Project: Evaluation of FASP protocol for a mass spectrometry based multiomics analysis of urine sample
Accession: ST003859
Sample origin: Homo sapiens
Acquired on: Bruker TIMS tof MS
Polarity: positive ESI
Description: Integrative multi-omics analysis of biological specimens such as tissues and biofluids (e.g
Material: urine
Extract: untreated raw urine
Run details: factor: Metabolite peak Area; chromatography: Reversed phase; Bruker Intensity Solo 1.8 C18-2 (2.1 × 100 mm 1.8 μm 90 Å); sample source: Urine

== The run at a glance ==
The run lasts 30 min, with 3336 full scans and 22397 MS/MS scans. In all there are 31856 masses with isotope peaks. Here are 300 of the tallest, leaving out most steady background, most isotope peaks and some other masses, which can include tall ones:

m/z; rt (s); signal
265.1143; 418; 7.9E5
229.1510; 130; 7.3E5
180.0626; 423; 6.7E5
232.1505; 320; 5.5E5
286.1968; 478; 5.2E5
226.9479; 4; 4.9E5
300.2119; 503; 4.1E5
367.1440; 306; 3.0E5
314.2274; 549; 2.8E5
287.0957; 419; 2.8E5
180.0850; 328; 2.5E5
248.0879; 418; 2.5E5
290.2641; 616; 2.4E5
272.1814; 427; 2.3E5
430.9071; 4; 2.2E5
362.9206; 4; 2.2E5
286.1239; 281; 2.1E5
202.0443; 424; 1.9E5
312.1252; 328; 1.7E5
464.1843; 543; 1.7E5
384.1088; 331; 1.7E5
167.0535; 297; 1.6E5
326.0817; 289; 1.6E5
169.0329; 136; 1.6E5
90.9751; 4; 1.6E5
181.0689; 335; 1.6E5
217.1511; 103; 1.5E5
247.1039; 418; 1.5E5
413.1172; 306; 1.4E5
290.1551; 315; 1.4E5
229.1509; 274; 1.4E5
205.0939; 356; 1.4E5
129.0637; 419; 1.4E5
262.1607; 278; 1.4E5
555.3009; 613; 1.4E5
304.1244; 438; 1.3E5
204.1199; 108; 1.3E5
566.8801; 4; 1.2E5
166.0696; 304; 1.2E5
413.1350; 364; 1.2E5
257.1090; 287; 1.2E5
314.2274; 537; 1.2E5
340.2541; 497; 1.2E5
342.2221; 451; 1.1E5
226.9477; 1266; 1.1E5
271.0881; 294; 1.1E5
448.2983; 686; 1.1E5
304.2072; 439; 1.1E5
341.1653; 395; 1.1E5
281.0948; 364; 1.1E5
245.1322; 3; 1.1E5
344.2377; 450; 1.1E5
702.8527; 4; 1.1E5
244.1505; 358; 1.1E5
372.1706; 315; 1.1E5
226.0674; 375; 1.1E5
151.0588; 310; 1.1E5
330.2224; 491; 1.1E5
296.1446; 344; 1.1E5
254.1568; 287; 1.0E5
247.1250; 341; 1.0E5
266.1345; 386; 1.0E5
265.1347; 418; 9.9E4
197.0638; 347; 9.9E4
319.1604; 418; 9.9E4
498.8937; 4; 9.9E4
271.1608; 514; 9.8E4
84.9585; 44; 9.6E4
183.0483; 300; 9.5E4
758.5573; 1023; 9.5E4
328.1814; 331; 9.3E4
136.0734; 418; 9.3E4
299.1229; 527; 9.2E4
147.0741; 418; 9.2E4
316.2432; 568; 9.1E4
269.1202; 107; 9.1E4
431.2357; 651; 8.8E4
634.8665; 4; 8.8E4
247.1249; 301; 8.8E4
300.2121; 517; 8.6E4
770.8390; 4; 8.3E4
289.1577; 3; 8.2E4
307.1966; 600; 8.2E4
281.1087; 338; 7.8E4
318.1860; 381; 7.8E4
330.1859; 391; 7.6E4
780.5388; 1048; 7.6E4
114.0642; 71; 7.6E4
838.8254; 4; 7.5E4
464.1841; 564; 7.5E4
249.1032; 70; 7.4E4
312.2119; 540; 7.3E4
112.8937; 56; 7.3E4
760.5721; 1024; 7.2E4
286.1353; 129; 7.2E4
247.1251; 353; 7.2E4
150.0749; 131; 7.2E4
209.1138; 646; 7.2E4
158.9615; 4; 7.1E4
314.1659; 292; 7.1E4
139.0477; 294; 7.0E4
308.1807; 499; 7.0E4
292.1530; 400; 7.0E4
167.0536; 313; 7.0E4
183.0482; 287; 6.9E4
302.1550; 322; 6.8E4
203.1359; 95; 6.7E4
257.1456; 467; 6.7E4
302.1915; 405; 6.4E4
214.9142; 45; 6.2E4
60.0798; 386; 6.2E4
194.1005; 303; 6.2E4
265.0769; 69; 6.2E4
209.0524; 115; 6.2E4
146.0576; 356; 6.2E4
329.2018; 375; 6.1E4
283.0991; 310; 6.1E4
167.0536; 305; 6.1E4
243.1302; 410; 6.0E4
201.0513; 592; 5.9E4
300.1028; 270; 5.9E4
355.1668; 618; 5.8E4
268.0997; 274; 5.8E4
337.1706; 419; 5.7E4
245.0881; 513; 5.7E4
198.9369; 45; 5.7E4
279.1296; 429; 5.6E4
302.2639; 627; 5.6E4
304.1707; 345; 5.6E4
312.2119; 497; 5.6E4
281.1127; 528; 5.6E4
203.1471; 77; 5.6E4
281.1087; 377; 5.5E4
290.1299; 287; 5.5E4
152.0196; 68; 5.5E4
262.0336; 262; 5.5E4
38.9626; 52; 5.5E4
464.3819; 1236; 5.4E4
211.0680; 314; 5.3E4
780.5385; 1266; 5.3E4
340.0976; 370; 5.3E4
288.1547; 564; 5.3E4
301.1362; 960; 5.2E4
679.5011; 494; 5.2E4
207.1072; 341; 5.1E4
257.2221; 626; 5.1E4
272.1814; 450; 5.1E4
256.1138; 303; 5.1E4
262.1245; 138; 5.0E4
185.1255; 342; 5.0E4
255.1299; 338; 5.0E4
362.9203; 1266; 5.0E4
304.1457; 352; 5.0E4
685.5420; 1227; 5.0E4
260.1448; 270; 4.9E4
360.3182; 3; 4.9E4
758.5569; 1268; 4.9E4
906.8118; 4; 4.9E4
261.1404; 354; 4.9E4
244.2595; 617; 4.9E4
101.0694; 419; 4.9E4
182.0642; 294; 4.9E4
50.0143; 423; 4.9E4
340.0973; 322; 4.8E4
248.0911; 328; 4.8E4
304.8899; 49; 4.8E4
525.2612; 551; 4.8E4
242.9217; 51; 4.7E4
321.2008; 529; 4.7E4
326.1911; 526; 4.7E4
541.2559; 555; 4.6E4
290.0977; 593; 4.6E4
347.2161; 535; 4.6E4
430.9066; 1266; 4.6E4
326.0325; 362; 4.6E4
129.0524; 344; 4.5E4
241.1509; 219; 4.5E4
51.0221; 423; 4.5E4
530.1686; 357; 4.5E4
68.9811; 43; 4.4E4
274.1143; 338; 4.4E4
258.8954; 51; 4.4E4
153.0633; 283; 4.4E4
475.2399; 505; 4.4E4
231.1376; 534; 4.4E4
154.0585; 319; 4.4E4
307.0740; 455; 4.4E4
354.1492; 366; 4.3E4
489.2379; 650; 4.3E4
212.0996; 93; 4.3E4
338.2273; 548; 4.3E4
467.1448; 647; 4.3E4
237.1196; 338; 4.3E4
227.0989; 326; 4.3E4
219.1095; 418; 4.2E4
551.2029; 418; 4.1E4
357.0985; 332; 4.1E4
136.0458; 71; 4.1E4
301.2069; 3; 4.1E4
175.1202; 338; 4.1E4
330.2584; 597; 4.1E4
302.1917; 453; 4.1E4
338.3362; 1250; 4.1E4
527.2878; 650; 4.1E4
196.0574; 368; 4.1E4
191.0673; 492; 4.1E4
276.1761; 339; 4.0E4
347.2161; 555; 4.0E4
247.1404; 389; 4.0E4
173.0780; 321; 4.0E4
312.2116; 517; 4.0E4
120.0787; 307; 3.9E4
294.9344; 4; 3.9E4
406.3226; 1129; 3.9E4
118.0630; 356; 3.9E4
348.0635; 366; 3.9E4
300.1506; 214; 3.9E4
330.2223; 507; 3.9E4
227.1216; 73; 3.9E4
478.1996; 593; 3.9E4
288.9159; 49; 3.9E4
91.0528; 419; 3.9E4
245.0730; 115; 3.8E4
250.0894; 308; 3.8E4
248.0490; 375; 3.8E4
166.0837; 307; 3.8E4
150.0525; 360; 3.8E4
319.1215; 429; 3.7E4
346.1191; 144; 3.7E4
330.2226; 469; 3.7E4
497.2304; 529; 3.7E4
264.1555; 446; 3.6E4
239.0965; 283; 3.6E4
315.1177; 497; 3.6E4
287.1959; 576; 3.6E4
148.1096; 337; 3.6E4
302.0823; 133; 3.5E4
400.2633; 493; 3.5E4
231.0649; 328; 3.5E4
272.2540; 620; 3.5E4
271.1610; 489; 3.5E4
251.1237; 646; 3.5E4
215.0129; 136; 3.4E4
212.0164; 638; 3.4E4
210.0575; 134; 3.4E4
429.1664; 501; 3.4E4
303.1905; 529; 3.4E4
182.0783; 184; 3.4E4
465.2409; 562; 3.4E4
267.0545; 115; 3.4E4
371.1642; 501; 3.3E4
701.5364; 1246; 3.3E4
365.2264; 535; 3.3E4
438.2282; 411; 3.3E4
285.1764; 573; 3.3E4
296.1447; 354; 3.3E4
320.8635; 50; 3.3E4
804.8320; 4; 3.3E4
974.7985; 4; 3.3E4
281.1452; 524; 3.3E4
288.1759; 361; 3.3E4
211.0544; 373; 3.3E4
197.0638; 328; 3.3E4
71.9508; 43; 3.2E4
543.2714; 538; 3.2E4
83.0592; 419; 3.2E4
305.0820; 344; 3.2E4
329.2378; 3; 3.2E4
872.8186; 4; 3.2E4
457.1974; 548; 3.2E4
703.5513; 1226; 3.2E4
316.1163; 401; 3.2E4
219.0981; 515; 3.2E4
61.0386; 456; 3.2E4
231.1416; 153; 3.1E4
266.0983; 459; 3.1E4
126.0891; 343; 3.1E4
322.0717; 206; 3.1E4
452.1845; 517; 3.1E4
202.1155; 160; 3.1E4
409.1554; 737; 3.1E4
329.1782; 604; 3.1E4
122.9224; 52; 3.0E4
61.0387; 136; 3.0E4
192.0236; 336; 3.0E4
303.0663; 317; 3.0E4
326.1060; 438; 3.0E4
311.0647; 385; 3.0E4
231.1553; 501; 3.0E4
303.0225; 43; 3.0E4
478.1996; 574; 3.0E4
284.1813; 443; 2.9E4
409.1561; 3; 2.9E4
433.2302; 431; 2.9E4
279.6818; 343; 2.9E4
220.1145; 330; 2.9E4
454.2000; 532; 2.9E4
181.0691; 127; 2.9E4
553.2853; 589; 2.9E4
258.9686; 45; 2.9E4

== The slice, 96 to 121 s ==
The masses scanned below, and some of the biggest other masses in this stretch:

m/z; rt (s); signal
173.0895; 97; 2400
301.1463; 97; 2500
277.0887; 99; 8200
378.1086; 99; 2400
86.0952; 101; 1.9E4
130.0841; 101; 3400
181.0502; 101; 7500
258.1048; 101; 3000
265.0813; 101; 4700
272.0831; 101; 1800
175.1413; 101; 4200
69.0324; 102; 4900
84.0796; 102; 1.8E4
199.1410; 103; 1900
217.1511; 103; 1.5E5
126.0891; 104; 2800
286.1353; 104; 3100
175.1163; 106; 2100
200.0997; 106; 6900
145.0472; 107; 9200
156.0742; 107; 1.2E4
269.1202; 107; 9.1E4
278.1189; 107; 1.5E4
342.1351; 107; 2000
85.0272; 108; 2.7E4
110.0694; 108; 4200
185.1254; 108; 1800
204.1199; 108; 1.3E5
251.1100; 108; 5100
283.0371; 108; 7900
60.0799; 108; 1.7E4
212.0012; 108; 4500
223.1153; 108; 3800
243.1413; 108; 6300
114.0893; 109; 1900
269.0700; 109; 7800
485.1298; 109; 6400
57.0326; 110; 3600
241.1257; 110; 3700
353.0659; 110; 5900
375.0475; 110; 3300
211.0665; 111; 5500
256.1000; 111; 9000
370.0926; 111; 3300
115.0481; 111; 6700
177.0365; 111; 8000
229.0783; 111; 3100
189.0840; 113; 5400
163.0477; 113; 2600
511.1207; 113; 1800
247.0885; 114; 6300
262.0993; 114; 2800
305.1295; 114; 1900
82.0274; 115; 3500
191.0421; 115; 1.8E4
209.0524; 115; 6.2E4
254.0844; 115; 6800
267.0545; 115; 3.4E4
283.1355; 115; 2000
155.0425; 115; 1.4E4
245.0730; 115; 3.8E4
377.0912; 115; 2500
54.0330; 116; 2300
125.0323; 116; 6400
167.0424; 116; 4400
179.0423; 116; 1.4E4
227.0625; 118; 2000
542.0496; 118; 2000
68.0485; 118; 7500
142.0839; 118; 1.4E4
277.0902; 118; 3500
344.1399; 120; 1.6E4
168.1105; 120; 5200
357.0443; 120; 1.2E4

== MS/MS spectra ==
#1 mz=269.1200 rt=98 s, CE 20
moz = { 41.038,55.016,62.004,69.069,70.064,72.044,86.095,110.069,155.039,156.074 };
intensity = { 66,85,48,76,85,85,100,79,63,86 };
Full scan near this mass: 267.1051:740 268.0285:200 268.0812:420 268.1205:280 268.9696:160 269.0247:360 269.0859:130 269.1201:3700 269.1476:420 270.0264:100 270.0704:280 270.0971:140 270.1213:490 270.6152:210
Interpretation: [M+H]+ of C11H16N4O4; a weak lead is N-Acetyl-L-carnosine, CC(=O)NCCC(=O)NC(Cc1cnc[nH]1)C(=O)O or something close to it. This scan alone may not settle the call. Confidence 0.52.
Structure candidates for C11H16N4O4 [M+H]+, most likely first:
N-Acetyl-L-carnosine, CC(=O)NCCC(=O)NC(Cc1cnc[nH]1)C(=O)O, p=17%
Hydroxyprolyl-Histidine, O=C(O)C(Cc1cnc[nH]1)NC(=O)C1CC(O)CN1, p=4%
something else, p=79%
Peak formulas, by exact mass:
m/z 41.038 C3H5+
m/z 62.004 C4N+
m/z 69.069 C5H9+
m/z 70.064 C4H8N+
m/z 72.044 C3H6NO+
m/z 86.095 C5H12N+
m/z 110.069 C5H8N3+

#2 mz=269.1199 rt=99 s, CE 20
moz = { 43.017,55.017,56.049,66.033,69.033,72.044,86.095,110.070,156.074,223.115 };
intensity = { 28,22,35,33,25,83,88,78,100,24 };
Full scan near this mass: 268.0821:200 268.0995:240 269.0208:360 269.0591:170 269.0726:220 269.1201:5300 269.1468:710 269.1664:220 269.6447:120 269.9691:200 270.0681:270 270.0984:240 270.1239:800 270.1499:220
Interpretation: Ion formula C11H17N4O4+; adduct and structure open. This scan alone may not settle the call. Confidence 0.91.
Peak formulas, by exact mass:
m/z 43.017 C2H3O+
m/z 55.017 C3H3O+
m/z 56.049 C3H6N+
m/z 66.033 C4H4N+
m/z 69.033 C4H5O+
m/z 72.044 C3H6NO+
m/z 86.095 C5H12N+
m/z 110.070 C5H8N3+

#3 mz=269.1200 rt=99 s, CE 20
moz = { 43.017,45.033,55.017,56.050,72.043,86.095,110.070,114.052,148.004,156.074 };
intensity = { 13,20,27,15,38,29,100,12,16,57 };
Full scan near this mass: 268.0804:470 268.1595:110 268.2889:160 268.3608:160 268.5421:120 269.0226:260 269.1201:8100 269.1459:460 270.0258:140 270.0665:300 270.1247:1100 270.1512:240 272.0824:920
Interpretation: [M+H]+ of C11H16N4O4; best candidate, uncertain: N-Acetyl-L-carnosine, CC(=O)NCCC(=O)NC(Cc1cnc[nH]1)C(=O)O. This scan alone may not settle the call. Confidence 0.66.
Structure candidates for C11H16N4O4 [M+H]+, most likely first:
N-Acetyl-L-carnosine, CC(=O)NCCC(=O)NC(Cc1cnc[nH]1)C(=O)O, p=66%
something else, p=34%
Peak formulas, by exact mass:
m/z 43.017 C2H3O+
m/z 45.033 C2H5O+
m/z 55.017 C3H3O+
m/z 56.050 C3H6N+
m/z 72.043 C3H6NO+
m/z 86.095 C5H12N+
m/z 110.070 C5H8N3+

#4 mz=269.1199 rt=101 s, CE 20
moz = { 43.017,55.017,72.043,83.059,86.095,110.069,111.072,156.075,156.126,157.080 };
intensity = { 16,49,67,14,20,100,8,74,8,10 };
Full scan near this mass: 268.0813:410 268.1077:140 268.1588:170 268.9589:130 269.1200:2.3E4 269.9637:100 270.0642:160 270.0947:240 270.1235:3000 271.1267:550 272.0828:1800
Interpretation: [M+H]+ of C11H16N4O4; best candidate, uncertain: N-Acetyl-L-carnosine, CC(=O)NCCC(=O)NC(Cc1cnc[nH]1)C(=O)O. Confidence 0.59. Likely class: Peptidomimetics.
Structure candidates for C11H16N4O4 [M+H]+, most likely first:
N-Acetyl-L-carnosine, CC(=O)NCCC(=O)NC(Cc1cnc[nH]1)C(=O)O, p=59%
something else, p=41%
Peak formulas, by exact mass:
m/z 43.017 C2H3O+
m/z 55.017 C3H3O+
m/z 72.043 C3H6NO+
m/z 83.059 C4H7N2+
m/z 86.095 C5H12N+
m/z 110.069 C5H8N3+
m/z 156.075 C6H10N3O2+

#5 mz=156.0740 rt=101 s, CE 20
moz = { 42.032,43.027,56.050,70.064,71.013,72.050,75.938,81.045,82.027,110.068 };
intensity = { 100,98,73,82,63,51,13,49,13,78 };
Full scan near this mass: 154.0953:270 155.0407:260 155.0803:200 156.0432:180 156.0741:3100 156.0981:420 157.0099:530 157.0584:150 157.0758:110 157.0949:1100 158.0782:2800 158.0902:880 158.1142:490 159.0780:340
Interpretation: Elutes with scan 4, whose fragments include this mass, so it may be a piece broken off in the ion source. Going by this scan only: Likely formula C6H9N3O2 ([M+H]+, ion C6H10N3O2+). This scan alone may not settle the call. Confidence 0.81.
Structure candidates for C6H9N3O2 [M+H]+, most likely first:
histidine, NC(Cc1c[nH]cn1)C(=O)O, p=44%
medazomide, CN1N=C(C(N)=O)CCC1=O, p=4%
4-azido-6,8-dioxabicyclo[3.2.1]octane, [N-]=[N+]=NC1CCC2COC1O2, p=3%
something else, p=49%
Peak formulas, by exact mass:
m/z 42.032 C2H4N+
m/z 56.050 C3H6N+
m/z 70.064 C4H8N+ (loss of C2H2N2O2)
m/z 71.013 C3H3O2+ (loss of C3H7N3)
m/z 81.045 C4H5N2+ (loss of C2H5NO2)
m/z 82.027 C4H4NO+ (loss of C2H6N2O)

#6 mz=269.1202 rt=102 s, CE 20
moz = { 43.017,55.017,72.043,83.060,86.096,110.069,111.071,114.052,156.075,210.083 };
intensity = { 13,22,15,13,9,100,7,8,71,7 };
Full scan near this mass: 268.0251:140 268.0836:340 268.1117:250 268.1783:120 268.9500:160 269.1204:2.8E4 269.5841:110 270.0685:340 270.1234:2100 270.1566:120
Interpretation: [M+H]+ of C11H16N4O4; best candidate, uncertain: N-Acetyl-L-carnosine, CC(=O)NCCC(=O)NC(Cc1cnc[nH]1)C(=O)O. Confidence 0.60. Likely class: Peptidomimetics.
Structure candidates for C11H16N4O4 [M+H]+, most likely first:
N-Acetyl-L-carnosine, CC(=O)NCCC(=O)NC(Cc1cnc[nH]1)C(=O)O, p=60%
something else, p=40%
Peak formulas, by exact mass:
m/z 43.017 C2H3O+
m/z 55.017 C3H3O+
m/z 72.043 C3H6NO+
m/z 83.060 C4H7N2+
m/z 86.096 C5H12N+
m/z 110.069 C5H8N3+
m/z 156.075 C6H10N3O2+

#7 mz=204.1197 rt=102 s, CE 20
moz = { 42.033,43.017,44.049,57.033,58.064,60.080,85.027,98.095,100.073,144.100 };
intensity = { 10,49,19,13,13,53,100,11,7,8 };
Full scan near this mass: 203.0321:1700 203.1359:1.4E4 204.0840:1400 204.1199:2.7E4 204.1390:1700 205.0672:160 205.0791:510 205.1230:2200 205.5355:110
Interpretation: [M]+ of C9H18NO4; a weak lead is Acetylcarnitine, CC(=O)OC(CC(=O)O)C[N+](C)(C)C or something close to it. Confidence 0.65. Likely class: Fatty Acyls.
Peak formulas, by exact mass:
m/z 42.033 C2H4N+
m/z 43.017 C2H3O+
m/z 44.049 C2H6N+
m/z 57.033 C3H5O+
m/z 58.064 C3H8N+
m/z 60.080 C3H10N+
m/z 85.027 C4H5O2+
m/z 98.095 C6H12N+
m/z 100.073 C5H10NO+
m/z 144.100 C7H14NO2+ (loss of C2H4O2)

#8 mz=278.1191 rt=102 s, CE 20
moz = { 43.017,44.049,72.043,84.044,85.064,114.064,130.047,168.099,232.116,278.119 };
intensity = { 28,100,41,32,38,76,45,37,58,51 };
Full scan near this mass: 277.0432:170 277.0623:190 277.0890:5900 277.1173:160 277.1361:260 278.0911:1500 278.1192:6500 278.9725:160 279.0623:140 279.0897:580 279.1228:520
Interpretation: Likely formula C11H19NO7 ([M+H]+, ion C11H20NO7+). Confidence 0.92. Likely class: Carboxylic acids and derivatives. This scan alone may not settle the call.
Peak formulas, by exact mass:
m/z 43.017 C2H3O+
m/z 44.049 C2H6N+
m/z 72.043 C3H6NO+
m/z 84.044 C4H6NO+
m/z 85.064 C5H9O+
m/z 130.047 C5H8NO3+
m/z 168.099 C9H14NO2+
m/z 232.116 C10H18NO5+ (loss of CH2O2)
m/z 278.119 C11H20NO7+ (precursor)

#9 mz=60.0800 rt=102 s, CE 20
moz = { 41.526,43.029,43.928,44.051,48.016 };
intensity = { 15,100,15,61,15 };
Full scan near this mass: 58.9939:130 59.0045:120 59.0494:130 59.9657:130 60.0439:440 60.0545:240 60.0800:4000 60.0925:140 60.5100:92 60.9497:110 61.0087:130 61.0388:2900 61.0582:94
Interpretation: Appears at about the same time as scan 7, which has this ion among its fragments, so it may be a piece formed before the scan. Without that clue: Ion formula C3H10N+; adduct and structure open. This scan alone may not settle the call. Much of the strong signal is not assigned to this ion.

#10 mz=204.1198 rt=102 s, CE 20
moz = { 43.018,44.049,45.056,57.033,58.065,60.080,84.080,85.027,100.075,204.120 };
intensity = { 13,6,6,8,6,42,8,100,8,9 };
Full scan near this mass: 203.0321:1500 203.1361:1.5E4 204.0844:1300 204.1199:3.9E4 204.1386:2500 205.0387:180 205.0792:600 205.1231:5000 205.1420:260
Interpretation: [M]+ of C9H18NO4; a weak lead is Acetylcarnitine, CC(=O)OC(CC(=O)O)C[N+](C)(C)C or something close to it. Confidence 0.65. Likely class: Fatty Acyls.
Peak formulas, by exact mass:
m/z 43.018 C2H3O+
m/z 44.049 C2H6N+
m/z 57.033 C3H5O+
m/z 58.065 C3H8N+
m/z 60.080 C3H10N+
m/z 84.080 C5H10N+
m/z 85.027 C4H5O2+
m/z 100.075 C5H10NO+
m/z 204.120 C9H18NO4+ (precursor)

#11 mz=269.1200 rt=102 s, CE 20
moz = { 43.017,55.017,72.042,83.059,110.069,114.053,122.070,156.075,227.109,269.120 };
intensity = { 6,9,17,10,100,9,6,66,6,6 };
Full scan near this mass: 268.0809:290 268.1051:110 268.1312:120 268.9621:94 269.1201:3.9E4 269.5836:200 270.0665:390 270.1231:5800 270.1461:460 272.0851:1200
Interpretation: [M+H]+ of C11H16N4O4, probably N-Acetyl-L-carnosine, CC(=O)NCCC(=O)NC(Cc1cnc[nH]1)C(=O)O. Confidence 0.90.
Structure candidates for C11H16N4O4 [M+H]+, most likely first:
N-Acetyl-L-carnosine, CC(=O)NCCC(=O)NC(Cc1cnc[nH]1)C(=O)O, p=90%
something else, p=10%
Peak formulas, by exact mass:
m/z 43.017 C2H3O+
m/z 55.017 C3H3O+
m/z 83.059 C4H7N2+ (piece *Cc1cnc[nH]1)
m/z 110.069 C5H8N3+ histidine immonium
m/z 122.070 C6H8N3+
m/z 156.075 C6H10N3O2+ (piece *NC(Cc1cnc[nH]1)C(=O)O)

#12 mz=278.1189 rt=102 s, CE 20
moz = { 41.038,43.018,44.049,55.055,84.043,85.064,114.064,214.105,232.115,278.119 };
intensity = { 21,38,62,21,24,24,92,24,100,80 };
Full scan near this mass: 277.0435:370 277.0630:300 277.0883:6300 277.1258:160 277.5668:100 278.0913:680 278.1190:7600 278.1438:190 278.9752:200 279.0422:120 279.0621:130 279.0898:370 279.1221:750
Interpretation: Likely formula C11H19NO7 ([M+H]+, ion C11H20NO7+). Confidence 0.92. Likely class: Carboxylic acids and derivatives. This scan alone may not settle the call.
Peak formulas, by exact mass:
m/z 41.038 C3H5+
m/z 43.018 C2H3O+
m/z 44.049 C2H6N+
m/z 55.055 C4H7+
m/z 84.043 C4H6NO+
m/z 85.064 C5H9O+
m/z 214.105 C10H16NO4+ (loss of CH2O2 + H2O)
m/z 232.115 C10H18NO5+ (loss of CH2O2)
m/z 278.119 C11H20NO7+ (precursor)

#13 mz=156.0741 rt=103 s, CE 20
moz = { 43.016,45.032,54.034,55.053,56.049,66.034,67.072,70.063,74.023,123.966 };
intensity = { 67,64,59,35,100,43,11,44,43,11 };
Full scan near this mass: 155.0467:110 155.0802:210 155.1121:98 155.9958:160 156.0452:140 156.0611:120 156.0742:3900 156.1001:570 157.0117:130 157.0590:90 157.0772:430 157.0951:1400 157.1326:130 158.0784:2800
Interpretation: Comes out with scan 11, whose fragments include this mass, so it may be a piece broken off in the ion source. Going by this scan only: Likely formula C6H9N3O2 ([M+H]+, ion C6H10N3O2+). This scan alone may not settle the call. Confidence 0.83.
Structure candidates for C6H9N3O2 [M+H]+, most likely first:
medazomide, CN1N=C(C(N)=O)CCC1=O, p=35%
something else, p=65%
Peak formulas, by exact mass:
m/z 43.016 C2H3O+
m/z 54.034 C3H4N+
m/z 55.053 C4H7+
m/z 56.049 C3H6N+
m/z 66.034 C4H4N+ (loss of C2H6N2O2)
m/z 74.023 C2H4NO2+ (loss of C4H6N2)

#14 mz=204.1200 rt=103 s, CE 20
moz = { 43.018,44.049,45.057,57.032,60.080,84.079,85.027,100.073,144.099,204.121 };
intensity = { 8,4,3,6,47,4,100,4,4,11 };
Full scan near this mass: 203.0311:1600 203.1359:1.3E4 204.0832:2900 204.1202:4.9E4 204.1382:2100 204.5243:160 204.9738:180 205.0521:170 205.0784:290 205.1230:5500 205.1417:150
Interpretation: [M]+ of C9H18NO4; a weak lead is Acetylcarnitine, CC(=O)OC(CC(=O)O)C[N+](C)(C)C or something close to it. Confidence 0.66. Likely class: Fatty Acyls.
Peak formulas, by exact mass:
m/z 43.018 C2H3O+
m/z 57.032 C3H5O+
m/z 60.080 C3H10N+
m/z 84.079 C5H10N+
m/z 85.027 C4H5O2+
m/z 204.121 C9H18NO4+ (precursor)

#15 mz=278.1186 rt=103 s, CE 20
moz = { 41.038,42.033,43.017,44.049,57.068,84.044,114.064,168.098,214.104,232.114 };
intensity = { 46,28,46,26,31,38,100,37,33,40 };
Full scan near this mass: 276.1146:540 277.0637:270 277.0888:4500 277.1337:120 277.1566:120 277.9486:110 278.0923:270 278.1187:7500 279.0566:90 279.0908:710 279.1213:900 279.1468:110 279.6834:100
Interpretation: Likely formula C11H19NO7 ([M+H]+, ion C11H20NO7+). Confidence 0.92. Likely class: Carboxylic acids and derivatives. This scan alone may not settle the call.
Peak formulas, by exact mass:
m/z 41.038 C3H5+
m/z 42.033 C2H4N+
m/z 43.017 C2H3O+
m/z 44.049 C2H6N+
m/z 57.068 C4H9+
m/z 84.044 C4H6NO+
m/z 232.114 C10H18NO5+ (loss of CH2O2)

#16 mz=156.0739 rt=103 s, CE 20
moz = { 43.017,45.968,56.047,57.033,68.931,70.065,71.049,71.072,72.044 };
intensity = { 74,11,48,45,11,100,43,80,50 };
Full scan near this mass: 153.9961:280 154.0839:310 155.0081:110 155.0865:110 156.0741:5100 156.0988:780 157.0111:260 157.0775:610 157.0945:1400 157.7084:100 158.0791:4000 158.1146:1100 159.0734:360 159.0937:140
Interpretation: Elutes with scan 11, which has this ion among its fragments, so it may be a piece formed before the scan. From this scan alone: Likely formula C6H9N3O2 ([M+H]+, ion C6H10N3O2+). This scan alone may not settle the call. Confidence 0.81.
Structure candidates for C6H9N3O2 [M+H]+, most likely first:
histidine, NC(Cc1c[nH]cn1)C(=O)O, p=44%
medazomide, CN1N=C(C(N)=O)CCC1=O, p=4%
4-azido-6,8-dioxabicyclo[3.2.1]octane, [N-]=[N+]=NC1CCC2COC1O2, p=3%
something else, p=49%
Peak formulas, by exact mass:
m/z 43.017 C2H3O+
m/z 56.047 C3H6N+
m/z 57.033 C3H5O+ (loss of C3H5N3O)
m/z 70.065 C4H8N+ (loss of C2H2N2O2)
m/z 71.049 C4H7O+ (loss of C2H3N3O)
m/z 72.044 C3H6NO+ (loss of C3H4N2O)

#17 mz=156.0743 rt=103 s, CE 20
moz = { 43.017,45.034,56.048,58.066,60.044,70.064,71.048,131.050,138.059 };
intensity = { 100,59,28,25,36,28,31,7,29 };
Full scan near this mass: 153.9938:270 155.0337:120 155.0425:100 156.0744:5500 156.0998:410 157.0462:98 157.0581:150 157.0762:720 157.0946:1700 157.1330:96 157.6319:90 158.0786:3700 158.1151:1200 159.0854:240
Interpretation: Comes out with scan 11, whose fragments include this mass, so it may be a piece formed before the scan. From this scan alone: Tentative composition C6H10N3O2+. This scan alone may not settle the call. Confidence 0.88.
Peak formulas, by exact mass:
m/z 43.017 C2H3O+
m/z 45.034 C2H5O+
m/z 56.048 C3H6N+
m/z 58.066 C3H8N+ (loss of C3H2N2O2)
m/z 60.044 C2H6NO+ (loss of C4H4N2O)
m/z 70.064 C4H8N+ (loss of C2H2N2O2)

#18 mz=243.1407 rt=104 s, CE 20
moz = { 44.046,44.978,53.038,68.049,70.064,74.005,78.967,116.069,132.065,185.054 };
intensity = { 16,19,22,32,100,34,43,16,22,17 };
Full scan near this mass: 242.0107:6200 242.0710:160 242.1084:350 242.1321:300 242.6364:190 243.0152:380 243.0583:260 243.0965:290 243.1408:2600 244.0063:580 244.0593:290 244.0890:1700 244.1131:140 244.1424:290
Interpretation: By mass alone: 116.069 C5H10NO2+, 70.064 C4H8N+.

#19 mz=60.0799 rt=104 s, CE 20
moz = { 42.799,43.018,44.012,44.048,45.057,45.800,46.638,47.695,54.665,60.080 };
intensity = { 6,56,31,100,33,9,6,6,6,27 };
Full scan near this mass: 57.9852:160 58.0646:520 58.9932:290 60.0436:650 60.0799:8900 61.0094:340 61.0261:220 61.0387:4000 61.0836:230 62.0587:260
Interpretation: Elutes with scan 7, whose fragments include this mass, so it may be a piece formed before the scan. Going by this scan only: Ion formula C3H10N+; adduct and structure open. Possibly formed in the source. Confidence 0.98.
Peak formulas, by exact mass:
m/z 44.048 C2H6N+ (loss of CH4)
m/z 60.080 C3H10N+ (precursor)

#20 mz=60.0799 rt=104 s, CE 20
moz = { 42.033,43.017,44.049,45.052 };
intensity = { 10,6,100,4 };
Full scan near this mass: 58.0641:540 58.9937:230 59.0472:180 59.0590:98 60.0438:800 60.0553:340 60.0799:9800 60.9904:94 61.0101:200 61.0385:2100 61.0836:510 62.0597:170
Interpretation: Comes out with scan 7, whose fragments include this mass, so it may be a piece formed before the scan. Without that clue: Ion formula C3H10N+; adduct and structure open. This scan alone may not settle the call. Confidence 0.98.
Structure candidates for C3H9N [M+H]+, most likely first:
Trimethylamine, CN(C)C, p=14%
Isopropylamine, CC(C)N, p=13%
Ethylmethylamine, CCNC, p=7%
Propylamine, CCCN, p=4%
something else, p=62%
Peak formulas, by exact mass:
m/z 44.049 C2H6N+ (loss of CH4)

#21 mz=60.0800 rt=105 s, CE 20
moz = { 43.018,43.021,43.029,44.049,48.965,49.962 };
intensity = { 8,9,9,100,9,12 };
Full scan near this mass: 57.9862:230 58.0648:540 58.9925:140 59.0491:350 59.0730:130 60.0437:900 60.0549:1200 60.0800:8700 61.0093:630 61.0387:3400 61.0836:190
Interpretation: Elutes with scan 7, which has this ion among its fragments, so it may be a piece formed before the scan. Going by this scan only: Tentative composition C3H10N+. Possibly formed in the source. Confidence 0.64.
Peak formulas, by exact mass:
m/z 44.049 C2H6N+ (loss of CH4)

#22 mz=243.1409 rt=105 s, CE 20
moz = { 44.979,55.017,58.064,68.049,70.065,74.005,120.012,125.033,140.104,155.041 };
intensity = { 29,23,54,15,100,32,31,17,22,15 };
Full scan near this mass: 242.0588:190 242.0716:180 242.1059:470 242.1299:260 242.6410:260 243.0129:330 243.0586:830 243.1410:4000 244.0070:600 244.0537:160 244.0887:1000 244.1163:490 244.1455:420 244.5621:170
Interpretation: By mass alone: 70.065 C4H8N+, 58.064 C3H8N+, 55.017 C3H3O+.

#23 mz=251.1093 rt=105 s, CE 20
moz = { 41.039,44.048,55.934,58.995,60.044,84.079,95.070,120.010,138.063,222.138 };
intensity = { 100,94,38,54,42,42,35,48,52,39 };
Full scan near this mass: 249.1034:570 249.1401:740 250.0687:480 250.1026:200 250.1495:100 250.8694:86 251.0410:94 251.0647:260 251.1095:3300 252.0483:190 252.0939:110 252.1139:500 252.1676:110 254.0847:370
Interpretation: Tentative composition C11H15N4O3+. This ion alone may not settle the call. Confidence 0.54.
Peak formulas, by exact mass:
m/z 41.039 C3H5+
m/z 44.048 C2H6N+
m/z 60.044 C2H6NO+
m/z 84.079 C5H10N+

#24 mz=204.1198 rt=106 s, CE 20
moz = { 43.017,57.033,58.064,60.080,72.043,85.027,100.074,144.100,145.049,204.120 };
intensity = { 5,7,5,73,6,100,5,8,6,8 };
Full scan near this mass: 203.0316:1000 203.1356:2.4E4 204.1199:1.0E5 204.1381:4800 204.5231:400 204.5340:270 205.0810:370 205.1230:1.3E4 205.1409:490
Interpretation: [M]+ of C9H18NO4; a weak lead is Acetylcarnitine, CC(=O)OC(CC(=O)O)C[N+](C)(C)C or something close to it. Confidence 0.66. Likely class: Fatty Acyls.
Peak formulas, by exact mass:
m/z 43.017 C2H3O+
m/z 57.033 C3H5O+
m/z 58.064 C3H8N+
m/z 60.080 C3H10N+
m/z 72.043 C3H6NO+
m/z 85.027 C4H5O2+
m/z 100.074 C5H10NO+
m/z 144.100 C7H14NO2+ (loss of C2H4O2)
m/z 145.049 C6H9O4+ (loss of C3H9N)
m/z 204.120 C9H18NO4+ (precursor)

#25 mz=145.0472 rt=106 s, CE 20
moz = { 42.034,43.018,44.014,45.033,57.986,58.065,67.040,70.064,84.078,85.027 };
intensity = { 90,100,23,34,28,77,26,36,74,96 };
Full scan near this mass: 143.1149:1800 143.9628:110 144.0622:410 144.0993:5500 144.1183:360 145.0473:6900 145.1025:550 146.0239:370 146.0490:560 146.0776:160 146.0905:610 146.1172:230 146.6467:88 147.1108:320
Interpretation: Mass differences fit C2H4O2 to 85.027. By mass alone: 45.033 C2H5O+, 42.034 C2H4N+.

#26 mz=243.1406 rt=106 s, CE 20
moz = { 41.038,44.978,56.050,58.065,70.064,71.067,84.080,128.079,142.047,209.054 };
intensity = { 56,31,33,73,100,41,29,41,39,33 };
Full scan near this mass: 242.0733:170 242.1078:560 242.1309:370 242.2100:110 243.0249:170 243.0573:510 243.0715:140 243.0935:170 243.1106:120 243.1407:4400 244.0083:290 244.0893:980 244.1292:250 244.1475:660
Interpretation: By mass alone: 84.080 C5H10N+, 70.064 C4H8N+, 58.065 C3H8N+, 56.050 C3H6N+, 41.038 C3H5+.

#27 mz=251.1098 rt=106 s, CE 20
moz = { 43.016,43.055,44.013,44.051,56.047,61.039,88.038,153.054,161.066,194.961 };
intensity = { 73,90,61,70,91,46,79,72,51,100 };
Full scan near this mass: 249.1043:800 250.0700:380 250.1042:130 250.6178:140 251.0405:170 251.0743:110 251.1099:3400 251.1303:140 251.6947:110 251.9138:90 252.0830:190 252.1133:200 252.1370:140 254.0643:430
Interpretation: By mass alone: 88.038 C3H6NO2+, 56.047 C3H6N+, 44.051 C2H6N+, 43.055 C3H7+, 43.016 C2H3O+.

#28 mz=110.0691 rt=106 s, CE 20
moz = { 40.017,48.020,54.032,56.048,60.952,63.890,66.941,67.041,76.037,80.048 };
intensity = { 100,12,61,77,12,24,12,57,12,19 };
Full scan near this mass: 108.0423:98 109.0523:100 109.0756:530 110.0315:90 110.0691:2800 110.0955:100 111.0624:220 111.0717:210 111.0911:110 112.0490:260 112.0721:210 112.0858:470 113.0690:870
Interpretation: Appears at about the same time as scan 11, which has this ion among its fragments, so it may be a piece broken off in the ion source. Without that clue: By mass alone: 56.048 C3H6N+, 54.032 C3H4N+, 40.017 C2H2N+.

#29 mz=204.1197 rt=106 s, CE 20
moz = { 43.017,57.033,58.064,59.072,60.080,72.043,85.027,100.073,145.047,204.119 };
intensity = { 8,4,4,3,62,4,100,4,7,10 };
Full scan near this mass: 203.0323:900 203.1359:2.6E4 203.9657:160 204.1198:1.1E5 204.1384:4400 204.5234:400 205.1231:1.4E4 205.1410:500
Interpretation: [M]+ of C9H18NO4; a weak lead is Acetylcarnitine, CC(=O)OC(CC(=O)O)C[N+](C)(C)C or something close to it. Confidence 0.67. Likely class: Fatty Acyls.
Peak formulas, by exact mass:
m/z 43.017 C2H3O+
m/z 60.080 C3H10N+
m/z 85.027 C4H5O2+
m/z 145.047 C6H9O4+ (loss of C3H9N)

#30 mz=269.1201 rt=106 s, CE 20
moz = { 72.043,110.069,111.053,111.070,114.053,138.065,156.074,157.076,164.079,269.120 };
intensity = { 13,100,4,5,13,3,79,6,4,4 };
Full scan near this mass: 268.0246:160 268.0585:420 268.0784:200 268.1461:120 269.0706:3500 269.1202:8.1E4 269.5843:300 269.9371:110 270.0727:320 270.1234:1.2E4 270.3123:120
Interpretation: [M+H]+ of C11H16N4O4, probably N-Acetyl-L-carnosine, CC(=O)NCCC(=O)NC(Cc1cnc[nH]1)C(=O)O. Confidence 0.90.
Structure candidates for C11H16N4O4 [M+H]+, most likely first:
N-Acetyl-L-carnosine, CC(=O)NCCC(=O)NC(Cc1cnc[nH]1)C(=O)O, p=90%
something else, p=10%
Peak formulas, by exact mass:
m/z 72.043 C3H6NO+
m/z 110.069 C5H8N3+ histidine immonium

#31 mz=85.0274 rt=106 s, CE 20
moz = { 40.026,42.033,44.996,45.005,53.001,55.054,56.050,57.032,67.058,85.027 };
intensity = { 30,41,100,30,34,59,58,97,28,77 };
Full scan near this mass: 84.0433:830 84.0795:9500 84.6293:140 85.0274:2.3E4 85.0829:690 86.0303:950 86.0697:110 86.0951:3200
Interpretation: Appears at about the same time as scan 7, which has this ion among its fragments, so it may be a piece formed before the scan. Without that clue: Ion formula C4H5O2+; adduct and structure open. Possibly formed in the source.

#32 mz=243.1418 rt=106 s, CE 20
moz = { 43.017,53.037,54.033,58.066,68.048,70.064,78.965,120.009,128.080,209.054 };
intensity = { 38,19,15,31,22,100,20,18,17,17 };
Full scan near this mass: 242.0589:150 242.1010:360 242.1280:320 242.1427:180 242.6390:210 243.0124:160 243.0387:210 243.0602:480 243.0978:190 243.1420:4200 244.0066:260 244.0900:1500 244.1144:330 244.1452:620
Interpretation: Formula candidates: C10H19N4O3+, score 0.37. By mass alone: 70.064 C4H8N+, 58.066 C3H8N+, 54.033 C3H4N+, 43.017 C2H3O+.

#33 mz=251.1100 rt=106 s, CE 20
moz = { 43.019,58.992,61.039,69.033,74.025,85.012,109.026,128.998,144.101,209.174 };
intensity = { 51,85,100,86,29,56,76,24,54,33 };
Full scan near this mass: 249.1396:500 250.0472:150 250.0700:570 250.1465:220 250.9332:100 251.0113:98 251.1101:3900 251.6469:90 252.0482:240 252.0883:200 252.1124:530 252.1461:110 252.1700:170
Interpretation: Tentative composition C11H15N4O3+. This ion alone may not settle the call.

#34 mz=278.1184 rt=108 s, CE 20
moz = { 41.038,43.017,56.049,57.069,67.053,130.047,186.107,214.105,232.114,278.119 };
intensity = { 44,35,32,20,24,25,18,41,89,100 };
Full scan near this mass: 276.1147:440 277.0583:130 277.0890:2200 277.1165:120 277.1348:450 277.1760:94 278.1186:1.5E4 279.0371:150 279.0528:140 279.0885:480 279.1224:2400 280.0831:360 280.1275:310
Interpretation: Likely formula C11H19NO7 ([M+H]+, ion C11H20NO7+). Confidence 0.91. Likely class: Carboxylic acids and derivatives. This scan alone may not settle the call.
Peak formulas, by exact mass:
m/z 41.038 C3H5+
m/z 43.017 C2H3O+
m/z 56.049 C3H6N+
m/z 57.069 C4H9+
m/z 67.053 C5H7+
m/z 214.105 C10H16NO4+ (loss of CH2O2 + H2O)
m/z 278.119 C11H20NO7+ (precursor)

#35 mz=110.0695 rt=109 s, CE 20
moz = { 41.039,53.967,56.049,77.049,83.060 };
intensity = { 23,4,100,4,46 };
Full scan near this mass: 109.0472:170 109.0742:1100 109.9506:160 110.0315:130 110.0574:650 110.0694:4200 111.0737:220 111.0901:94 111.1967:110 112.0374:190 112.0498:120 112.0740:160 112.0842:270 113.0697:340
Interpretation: Comes out with scan 11, which has this ion among its fragments, so it may be a piece formed before the scan. From this scan alone: Tentative composition C5H8N3+. Confidence 0.54.
Structure candidates for C5H7N3 [M+H]+, most likely first:
pyridine-2,5-diamine, Nc1ccc(N)nc1, p=12%
something else, p=88%
Peak formulas, by exact mass:
m/z 41.039 C3H5+ (loss of C2H3N3)
m/z 56.049 C3H6N+ (loss of C2H2N2)
m/z 83.060 C4H7N2+ (loss of HCN)

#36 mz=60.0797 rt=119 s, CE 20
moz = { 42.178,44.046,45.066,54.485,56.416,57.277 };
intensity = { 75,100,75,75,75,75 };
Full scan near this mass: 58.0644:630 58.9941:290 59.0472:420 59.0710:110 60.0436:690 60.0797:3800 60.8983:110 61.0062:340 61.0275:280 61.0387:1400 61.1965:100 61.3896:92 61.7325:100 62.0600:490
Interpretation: This mass peaks at the same time as that of scan 7, whose fragments include this mass, so it may be a piece formed before the scan. From this scan alone: Ion formula C3H10N+; adduct and structure open. This scan alone may not settle the call. Much of the strong signal is not assigned to this ion.

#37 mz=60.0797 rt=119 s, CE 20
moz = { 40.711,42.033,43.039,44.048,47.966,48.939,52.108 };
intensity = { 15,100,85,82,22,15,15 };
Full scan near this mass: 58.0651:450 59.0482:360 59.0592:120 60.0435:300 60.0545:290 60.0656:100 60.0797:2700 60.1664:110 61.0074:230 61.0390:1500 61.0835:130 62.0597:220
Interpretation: This mass peaks at the same time as that of scan 7, which has this ion among its fragments, so it may be a piece formed before the scan. Going by this scan only: Ion formula C3H10N+; adduct and structure open. This scan alone may not settle the call. Much of the strong signal is not assigned to this ion.

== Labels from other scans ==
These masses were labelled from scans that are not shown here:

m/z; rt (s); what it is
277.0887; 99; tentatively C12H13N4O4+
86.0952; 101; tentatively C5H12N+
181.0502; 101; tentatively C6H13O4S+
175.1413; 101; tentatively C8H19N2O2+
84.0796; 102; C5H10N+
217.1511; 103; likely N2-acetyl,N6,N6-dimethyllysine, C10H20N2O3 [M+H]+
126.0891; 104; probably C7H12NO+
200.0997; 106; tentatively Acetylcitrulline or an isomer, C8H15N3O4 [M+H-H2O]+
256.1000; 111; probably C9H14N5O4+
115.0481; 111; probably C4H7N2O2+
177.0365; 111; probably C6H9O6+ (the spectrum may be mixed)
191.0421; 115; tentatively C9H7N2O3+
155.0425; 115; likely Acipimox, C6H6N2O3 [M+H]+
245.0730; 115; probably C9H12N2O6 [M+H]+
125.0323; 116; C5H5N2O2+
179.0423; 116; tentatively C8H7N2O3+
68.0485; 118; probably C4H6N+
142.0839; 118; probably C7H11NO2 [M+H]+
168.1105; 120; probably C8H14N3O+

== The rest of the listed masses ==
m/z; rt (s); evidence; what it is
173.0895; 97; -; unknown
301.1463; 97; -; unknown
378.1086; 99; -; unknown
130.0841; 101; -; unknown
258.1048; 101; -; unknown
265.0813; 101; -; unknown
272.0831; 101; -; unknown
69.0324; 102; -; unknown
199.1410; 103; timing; probably [M+H-H2O]+ of the molecule that gives 217.1511 (likely N2-acetyl,N6,N6-dimethyllysine)
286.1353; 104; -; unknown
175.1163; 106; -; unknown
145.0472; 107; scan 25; unknown
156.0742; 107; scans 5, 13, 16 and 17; probably C6H9N3O2 [M+H]+
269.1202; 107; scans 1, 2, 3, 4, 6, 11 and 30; likely N-Acetyl-L-carnosine, C11H16N4O4 [M+H]+
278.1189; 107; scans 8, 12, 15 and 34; probably C11H19NO7 [M+H]+
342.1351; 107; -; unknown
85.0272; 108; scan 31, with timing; C4H5O2+, probably an in-source fragment of the molecule that gives 204.1199 (tentatively Acetylcarnitine or an isomer)
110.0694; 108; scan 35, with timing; C5H8N3+, probably an in-source fragment of the molecule that gives 269.1202 (likely N-Acetyl-L-carnosine)
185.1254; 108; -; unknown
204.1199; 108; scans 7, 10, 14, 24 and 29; tentatively Acetylcarnitine or an isomer, C9H18NO4 [M]+
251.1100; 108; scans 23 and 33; tentatively C11H15N4O3+
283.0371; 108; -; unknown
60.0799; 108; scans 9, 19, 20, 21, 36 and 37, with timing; C3H10N+, probably an in-source fragment of the molecule that gives 204.1199 (tentatively Acetylcarnitine or an isomer)
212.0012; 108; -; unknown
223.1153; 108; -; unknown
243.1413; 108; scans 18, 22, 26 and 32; unknown
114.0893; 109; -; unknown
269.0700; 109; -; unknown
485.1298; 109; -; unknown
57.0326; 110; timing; probably an in-source fragment of the molecule that gives 204.1199 (tentatively Acetylcarnitine or an isomer)
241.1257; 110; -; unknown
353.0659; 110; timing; probably [2M+H]+ of the molecule that gives 177.0365 (C6H8O6)
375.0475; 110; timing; probably [2M+Na]+ of the molecule that gives 177.0365 (C6H8O6)
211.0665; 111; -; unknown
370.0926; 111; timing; probably [2M+NH4]+ of the molecule that gives 177.0365 (C6H8O6)
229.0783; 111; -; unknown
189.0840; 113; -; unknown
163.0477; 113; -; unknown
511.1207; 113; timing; probably [2M+Na]+ of the molecule that gives 245.0730 (C9H12N2O6)
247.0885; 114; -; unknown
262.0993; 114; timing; probably [M+NH4]+ of the molecule that gives 245.0730 (C9H12N2O6)
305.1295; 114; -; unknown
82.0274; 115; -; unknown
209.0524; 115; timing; probably [M+H-2H2O]+ of the molecule that gives 245.0730 (C9H12N2O6)
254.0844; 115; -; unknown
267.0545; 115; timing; probably [M+Na]+ of the molecule that gives 245.0730 (C9H12N2O6)
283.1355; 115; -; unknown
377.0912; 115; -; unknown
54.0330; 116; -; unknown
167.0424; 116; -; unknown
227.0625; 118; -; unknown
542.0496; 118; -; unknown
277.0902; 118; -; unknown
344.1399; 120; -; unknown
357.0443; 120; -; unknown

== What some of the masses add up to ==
- At 103 s, 2 masses probably come from one molecule, likely N2-acetyl,N6,N6-dimethyllysine (C10H20N2O3): 217.1511 [M+H]+ and 199.1410 [M+H-H2O]+.
- At 107 s, 2 masses probably come from one molecule, likely N-Acetyl-L-carnosine (C11H16N4O4): 269.1202 [M+H]+ and 110.0694 fragment.
- At 108 s, 4 masses probably come from one molecule, tentatively Acetylcarnitine or an isomer (C9H18NO4): 204.1199 [M]+, 57.0326 fragment, 60.0799 fragment and 85.0272 fragment.
- At 111 s, 4 masses probably come from one molecule, C6H8O6: 177.0365 [M+H]+, 353.0659 [2M+H]+, 375.0475 [2M+Na]+ and 370.0926 [2M+NH4]+.
- At 115 s, 5 masses probably come from one molecule, C9H12N2O6: 245.0730 [M+H]+, 267.0545 [M+Na]+, 262.0993 [M+NH4]+, 209.0524 [M+H-2H2O]+ and 511.1207 [2M+Na]+.